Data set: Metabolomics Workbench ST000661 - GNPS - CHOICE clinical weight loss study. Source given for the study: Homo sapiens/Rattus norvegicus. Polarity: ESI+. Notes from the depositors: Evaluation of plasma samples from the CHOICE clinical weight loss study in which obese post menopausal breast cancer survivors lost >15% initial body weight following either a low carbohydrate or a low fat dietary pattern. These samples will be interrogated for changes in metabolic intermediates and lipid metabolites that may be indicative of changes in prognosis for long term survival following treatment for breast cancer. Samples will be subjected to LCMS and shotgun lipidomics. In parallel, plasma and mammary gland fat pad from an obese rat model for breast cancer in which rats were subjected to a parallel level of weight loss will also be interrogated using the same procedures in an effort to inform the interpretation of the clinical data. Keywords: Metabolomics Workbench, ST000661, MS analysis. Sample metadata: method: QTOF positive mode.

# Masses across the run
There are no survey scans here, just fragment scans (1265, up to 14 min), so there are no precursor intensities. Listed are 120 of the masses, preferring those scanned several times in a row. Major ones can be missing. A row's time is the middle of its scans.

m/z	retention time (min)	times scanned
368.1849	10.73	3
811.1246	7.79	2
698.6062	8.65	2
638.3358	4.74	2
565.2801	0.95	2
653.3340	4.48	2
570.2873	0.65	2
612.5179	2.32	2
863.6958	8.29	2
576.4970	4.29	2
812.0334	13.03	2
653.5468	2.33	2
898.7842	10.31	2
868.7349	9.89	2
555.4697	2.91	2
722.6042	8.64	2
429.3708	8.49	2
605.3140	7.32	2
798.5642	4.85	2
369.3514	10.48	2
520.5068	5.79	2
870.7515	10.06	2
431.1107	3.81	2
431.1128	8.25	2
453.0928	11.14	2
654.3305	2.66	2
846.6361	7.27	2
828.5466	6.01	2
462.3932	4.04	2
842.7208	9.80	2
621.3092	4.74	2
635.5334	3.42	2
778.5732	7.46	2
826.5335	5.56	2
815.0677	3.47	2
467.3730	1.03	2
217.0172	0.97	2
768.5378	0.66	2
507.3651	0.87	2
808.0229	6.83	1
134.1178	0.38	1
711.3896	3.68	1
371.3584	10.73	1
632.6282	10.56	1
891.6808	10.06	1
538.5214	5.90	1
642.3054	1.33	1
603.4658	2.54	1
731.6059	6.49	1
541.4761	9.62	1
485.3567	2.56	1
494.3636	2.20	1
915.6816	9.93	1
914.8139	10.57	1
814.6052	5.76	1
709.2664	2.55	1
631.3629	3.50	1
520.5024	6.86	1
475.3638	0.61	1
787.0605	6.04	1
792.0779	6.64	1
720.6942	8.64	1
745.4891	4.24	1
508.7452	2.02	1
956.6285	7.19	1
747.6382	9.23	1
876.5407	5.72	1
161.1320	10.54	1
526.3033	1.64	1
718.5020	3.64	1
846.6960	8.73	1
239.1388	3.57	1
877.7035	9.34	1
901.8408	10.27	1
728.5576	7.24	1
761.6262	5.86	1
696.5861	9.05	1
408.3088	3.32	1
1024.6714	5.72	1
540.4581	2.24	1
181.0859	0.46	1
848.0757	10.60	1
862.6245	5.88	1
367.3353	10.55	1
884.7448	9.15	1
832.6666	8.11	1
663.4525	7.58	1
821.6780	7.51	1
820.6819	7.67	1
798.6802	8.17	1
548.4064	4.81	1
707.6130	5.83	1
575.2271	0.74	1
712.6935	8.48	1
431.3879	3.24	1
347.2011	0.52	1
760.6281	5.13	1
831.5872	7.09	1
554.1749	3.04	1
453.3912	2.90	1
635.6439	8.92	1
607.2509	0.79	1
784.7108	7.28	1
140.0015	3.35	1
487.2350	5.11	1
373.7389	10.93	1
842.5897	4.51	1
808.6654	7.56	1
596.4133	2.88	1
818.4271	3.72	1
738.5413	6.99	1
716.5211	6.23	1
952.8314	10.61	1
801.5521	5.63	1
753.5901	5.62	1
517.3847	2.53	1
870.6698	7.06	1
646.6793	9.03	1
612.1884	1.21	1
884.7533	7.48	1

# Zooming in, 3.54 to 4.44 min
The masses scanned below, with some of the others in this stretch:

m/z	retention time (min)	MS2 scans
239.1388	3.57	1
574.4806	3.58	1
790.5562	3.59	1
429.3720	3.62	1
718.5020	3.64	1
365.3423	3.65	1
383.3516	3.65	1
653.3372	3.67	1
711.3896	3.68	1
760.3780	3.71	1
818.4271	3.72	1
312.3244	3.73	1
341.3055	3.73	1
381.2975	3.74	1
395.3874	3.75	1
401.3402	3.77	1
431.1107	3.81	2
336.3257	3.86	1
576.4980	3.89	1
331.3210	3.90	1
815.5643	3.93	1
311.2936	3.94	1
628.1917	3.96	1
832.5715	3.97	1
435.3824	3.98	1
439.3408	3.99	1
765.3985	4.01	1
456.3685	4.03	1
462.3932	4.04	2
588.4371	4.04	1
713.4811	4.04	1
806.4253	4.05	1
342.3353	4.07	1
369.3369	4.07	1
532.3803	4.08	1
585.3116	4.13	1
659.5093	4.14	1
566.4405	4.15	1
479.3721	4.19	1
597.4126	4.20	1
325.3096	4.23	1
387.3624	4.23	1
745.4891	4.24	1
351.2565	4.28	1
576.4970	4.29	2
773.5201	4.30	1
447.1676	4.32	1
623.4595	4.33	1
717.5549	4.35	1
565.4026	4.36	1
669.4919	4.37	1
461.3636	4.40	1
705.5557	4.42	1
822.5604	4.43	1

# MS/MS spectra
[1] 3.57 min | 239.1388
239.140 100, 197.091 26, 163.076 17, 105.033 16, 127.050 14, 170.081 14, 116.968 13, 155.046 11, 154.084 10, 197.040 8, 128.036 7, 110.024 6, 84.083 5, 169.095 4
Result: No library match. No confident formula. Small ions: 127.050 C5H7N2O2+, 110.024 C5H4NO2+.

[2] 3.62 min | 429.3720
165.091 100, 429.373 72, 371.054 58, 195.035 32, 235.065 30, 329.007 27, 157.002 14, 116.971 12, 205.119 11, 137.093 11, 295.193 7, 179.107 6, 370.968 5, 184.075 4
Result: Ion formula probably C29H49O2+. A better scan would help confirm this.

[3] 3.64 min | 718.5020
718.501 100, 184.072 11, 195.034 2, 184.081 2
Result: Ion formula probably C38H73NO9P+. A better scan would help confirm this.

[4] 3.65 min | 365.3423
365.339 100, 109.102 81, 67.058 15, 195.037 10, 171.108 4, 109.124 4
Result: Ion formula probably C24H45O2+. Another ion of the same compound would help confirm this.
Assigned peaks: 109.102 = C8H13+ | 365.339 = C24H45O2+ (precursor)

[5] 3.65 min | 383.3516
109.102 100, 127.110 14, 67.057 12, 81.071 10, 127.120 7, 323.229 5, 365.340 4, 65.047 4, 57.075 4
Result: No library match. Candidate ion formulas, none certain: C24H47O3+, score 0.90. If right, neutral C24H46O3, [M+H]+. Small ions: 109.102 C8H13+.

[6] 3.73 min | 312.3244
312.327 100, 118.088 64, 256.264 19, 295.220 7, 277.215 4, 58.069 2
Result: Ion formula probably C20H42NO+.

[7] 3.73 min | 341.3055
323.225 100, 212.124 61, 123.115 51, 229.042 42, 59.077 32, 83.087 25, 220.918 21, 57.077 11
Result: Ion formula probably C21H41O3+. A better scan would help confirm this.

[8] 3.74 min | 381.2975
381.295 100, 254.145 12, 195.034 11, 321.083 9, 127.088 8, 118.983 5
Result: Composition C21H42NaO4+; not identified further. Another ion of the same compound would help confirm this.

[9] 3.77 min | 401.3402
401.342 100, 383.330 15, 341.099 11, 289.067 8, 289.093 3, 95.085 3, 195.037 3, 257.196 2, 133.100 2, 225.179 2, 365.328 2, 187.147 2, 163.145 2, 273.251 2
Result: Ion C27H45O2+, likely [M+H]+ of C27H44O2; structure open.

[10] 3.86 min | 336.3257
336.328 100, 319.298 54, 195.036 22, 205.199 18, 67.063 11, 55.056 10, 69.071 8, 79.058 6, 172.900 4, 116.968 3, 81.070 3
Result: Composition C22H42NO+; not identified further.

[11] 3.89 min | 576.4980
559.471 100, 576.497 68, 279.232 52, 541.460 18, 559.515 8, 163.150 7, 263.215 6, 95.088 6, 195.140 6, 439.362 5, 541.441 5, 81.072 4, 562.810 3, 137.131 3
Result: Ion C36H66NO4+, likely [M+NH4]+ of C36H62O4; structure open. A better scan would help confirm this.
Assigned peaks: 195.140 = C12H19O2+ | 279.232 = C18H31O2+ | 541.460 = C36H61O3+ | 559.471 = C36H63O4+ | 576.497 = C36H66NO4+ (precursor)
Candidates for C36H62O4 [M+NH4]+, with the chance of each: CCCCCC1C=CC2C(C=CC(CCCCCCCC(=O)O)C2CCCCCCCC(=O)O)C1CCCCC (0.07) | CCCCCC=CCC=CCC=CCC=CCCCC(=O)OCCCCCCCCCCCCCCCC(=O)O (0.03) | none of these (0.90)

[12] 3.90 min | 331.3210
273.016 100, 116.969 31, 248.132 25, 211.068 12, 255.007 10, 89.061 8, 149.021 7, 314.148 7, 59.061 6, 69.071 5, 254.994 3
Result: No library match. No confident formula. Small ions: 89.061 C4H9O2+, 59.061 C2H7N2+.

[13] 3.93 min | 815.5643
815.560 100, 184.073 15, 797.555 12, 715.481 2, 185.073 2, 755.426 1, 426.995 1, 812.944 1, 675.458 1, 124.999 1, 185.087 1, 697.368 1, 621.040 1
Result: Ion formula probably C44H81NO10P+. What was isolated is the M+1 isotope of that ion.

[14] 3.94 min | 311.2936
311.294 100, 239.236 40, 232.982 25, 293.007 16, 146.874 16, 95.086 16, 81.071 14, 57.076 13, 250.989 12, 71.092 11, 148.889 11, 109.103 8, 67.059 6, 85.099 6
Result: Composition C20H39O2+; not identified further. A better scan would help confirm this.

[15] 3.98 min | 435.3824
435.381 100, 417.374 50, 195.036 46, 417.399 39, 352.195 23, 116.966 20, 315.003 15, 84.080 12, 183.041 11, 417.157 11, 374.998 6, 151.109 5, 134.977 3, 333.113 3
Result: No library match. No confident formula. Losses from the precursor: H2O to 417.374. Small ions: 84.080 C5H10N+. Possible markers: 84.080 (lysine or pipecolate immonium).

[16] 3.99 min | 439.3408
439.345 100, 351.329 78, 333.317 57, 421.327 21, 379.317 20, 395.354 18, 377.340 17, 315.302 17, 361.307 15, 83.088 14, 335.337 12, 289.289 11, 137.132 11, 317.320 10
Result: Ion formula probably C26H47O5+. A better scan would help confirm this.

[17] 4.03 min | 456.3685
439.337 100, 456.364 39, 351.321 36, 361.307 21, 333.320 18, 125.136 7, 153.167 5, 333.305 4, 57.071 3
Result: Composition C26H50NO5+; not identified further. A better scan would help confirm this.

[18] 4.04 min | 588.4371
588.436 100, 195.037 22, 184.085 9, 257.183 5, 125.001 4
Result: A weak lead: LPC 24:1, C32H64NO7P, [M+H-H2O]+.
Assigned peaks: 125.001 = C2H6O4P+ | 588.436 = C32H63NO6P+ (precursor)

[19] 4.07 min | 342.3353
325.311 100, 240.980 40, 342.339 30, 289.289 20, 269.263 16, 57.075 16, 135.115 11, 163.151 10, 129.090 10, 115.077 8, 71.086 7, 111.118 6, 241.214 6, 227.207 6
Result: Ion formula probably C21H44NO2+.
Assigned peaks: 71.086 = C5H11+ | 111.118 = C8H15+ | 129.090 = C7H13O2+ | 289.289 = C21H37+ | 325.311 = C21H41O2+ | 342.339 = C21H44NO2+ (precursor)

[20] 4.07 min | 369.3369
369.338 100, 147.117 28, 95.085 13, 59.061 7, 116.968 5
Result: Ion formula probably C23H45O3+. A better scan would help confirm this.
Assigned peaks: 95.085 = C7H11+ | 147.117 = C11H15+ | 369.338 = C23H45O3+ (precursor)

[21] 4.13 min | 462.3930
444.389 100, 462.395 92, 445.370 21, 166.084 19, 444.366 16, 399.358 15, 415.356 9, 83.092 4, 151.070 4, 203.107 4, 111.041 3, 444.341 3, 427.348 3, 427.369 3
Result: Composition C29H52NO3+; not identified further. A better scan would help confirm this.

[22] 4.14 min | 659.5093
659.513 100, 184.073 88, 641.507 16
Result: Likely the lipid SM 31:2;O2 (C36H71N2O6P, [M+H]+). A better scan would help confirm this.
Assigned peaks: 184.073 = C5H15NO4P+ | 659.513 = C36H72N2O6P+ (precursor)

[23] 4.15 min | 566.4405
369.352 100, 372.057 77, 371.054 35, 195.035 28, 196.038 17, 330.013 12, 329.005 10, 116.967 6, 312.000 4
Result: Ion formula probably C33H60NO6+. A better scan would help confirm this. Some main peaks are unassigned, so the spectrum may be mixed.

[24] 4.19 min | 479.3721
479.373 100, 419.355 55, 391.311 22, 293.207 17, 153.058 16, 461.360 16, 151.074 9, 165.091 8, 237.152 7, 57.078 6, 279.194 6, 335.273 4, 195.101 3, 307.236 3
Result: Ion C29H51O5+, likely [M+H]+ of C29H50O5; structure open. A better scan would help confirm this.
Assigned peaks: 165.091 = C10H13O2+ | 195.101 = C11H15O3+ | 279.194 = C17H27O3+ | 419.355 = C27H47O3+ | 461.360 = C29H49O4+ | 479.373 = C29H51O5+ (precursor)

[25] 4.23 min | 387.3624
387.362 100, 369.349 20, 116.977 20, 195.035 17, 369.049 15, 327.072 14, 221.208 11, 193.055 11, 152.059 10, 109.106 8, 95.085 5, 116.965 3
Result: Ion C27H47O+, likely [M+H]+ of C27H46O; structure open.

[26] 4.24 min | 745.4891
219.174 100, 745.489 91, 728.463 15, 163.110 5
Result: [M+NH4]+ of C44H61N3O6; best candidate, uncertain: CC(C)(C)c1cc(Cn2c(=O)n(Cc3cc(C(C)(C)C)c(O)c(C(C)(C)C)c3)c(=O)n(Cc3cc(C(C)(C)C)c(O)c(C(C)(C)C)c3)c2=O)ccc1O. Class: Benzene and substituted derivatives.
Assigned peaks: 219.174 = C15H23O+ | 728.463 = C44H62N3O6+ | 745.489 = C44H65N4O6+ (precursor)
Candidates for C44H61N3O6 [M+NH4]+, with the chance of each: CC(C)(C)c1cc(Cn2c(=O)n(Cc3cc(C(C)(C)C)c(O)c(C(C)(C)C)c3)c(=O)n(Cc3cc(C(C)(C)C)c(O)c(C(C)(C)C)c3)c2=O)ccc1O (0.67) | none of these (0.33)

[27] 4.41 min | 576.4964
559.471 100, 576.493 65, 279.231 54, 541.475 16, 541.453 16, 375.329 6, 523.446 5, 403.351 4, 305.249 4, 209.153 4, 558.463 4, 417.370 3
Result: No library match. Candidate ion formulas, none certain: C36H66NO4+, score 0.88. If right, neutral C36H62O4, [M+NH4]+. If C36H66NO4+: fragments: 559.471 C36H63O4+, 279.231 C18H31O2+. Losses from the precursor: NH3 to 559.471.

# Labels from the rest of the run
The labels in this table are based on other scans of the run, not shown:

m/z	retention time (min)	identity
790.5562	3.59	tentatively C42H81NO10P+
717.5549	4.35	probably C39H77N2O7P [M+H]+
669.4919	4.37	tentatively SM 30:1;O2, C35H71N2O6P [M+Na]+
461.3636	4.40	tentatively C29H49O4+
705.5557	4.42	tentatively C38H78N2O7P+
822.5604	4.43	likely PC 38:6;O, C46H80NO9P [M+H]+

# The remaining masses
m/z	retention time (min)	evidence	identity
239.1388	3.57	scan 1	not assigned
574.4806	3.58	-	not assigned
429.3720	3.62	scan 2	tentatively C29H49O2+
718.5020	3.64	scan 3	tentatively C38H73NO9P+
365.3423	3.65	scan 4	tentatively C24H45O2+
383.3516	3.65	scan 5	not assigned
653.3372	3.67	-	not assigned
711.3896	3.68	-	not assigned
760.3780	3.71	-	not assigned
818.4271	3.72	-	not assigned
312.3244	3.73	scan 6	tentatively C20H42NO+
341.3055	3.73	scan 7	tentatively C21H41O3+
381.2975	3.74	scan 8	probably C21H42NaO4+
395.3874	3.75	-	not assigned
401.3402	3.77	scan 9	probably C27H44O2 [M+H]+
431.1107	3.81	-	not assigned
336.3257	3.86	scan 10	probably C22H42NO+
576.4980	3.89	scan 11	probably C36H62O4 [M+NH4]+
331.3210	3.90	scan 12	not assigned
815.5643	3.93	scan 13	perhaps an isotope peak of C44H81NO10P+
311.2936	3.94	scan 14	probably C20H39O2+
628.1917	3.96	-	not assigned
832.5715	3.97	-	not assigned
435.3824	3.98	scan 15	not assigned
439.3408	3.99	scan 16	tentatively C26H47O5+
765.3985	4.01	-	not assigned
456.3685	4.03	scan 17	probably C26H50NO5+
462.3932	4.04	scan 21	probably C29H52NO3+
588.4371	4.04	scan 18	tentatively LPC 24:1, C32H64NO7P [M+H-H2O]+
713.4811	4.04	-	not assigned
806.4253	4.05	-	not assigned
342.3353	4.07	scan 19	tentatively C21H44NO2+
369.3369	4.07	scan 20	tentatively C23H45O3+
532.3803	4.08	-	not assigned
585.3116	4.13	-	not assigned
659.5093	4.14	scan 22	likely SM 31:2;O2, C36H71N2O6P [M+H]+
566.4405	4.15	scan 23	tentatively C33H60NO6+ (the spectrum may be mixed)
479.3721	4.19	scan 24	probably C29H50O5 [M+H]+
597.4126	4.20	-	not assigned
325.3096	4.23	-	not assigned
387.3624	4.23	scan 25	probably C27H46O [M+H]+
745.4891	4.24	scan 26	tentatively CC(C)(C)c1cc(Cn2c(=O)n(Cc3cc(C(C)(C)C)c(O)c(C(C)(C)C)c3)c(=O)n(Cc3cc(C(C)(C)C)c(O)c(C(C)(C)C)c3)c2=O)ccc1O, C44H61N3O6 [M+NH4]+, usually a lab contaminant
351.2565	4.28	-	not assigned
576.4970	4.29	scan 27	not assigned
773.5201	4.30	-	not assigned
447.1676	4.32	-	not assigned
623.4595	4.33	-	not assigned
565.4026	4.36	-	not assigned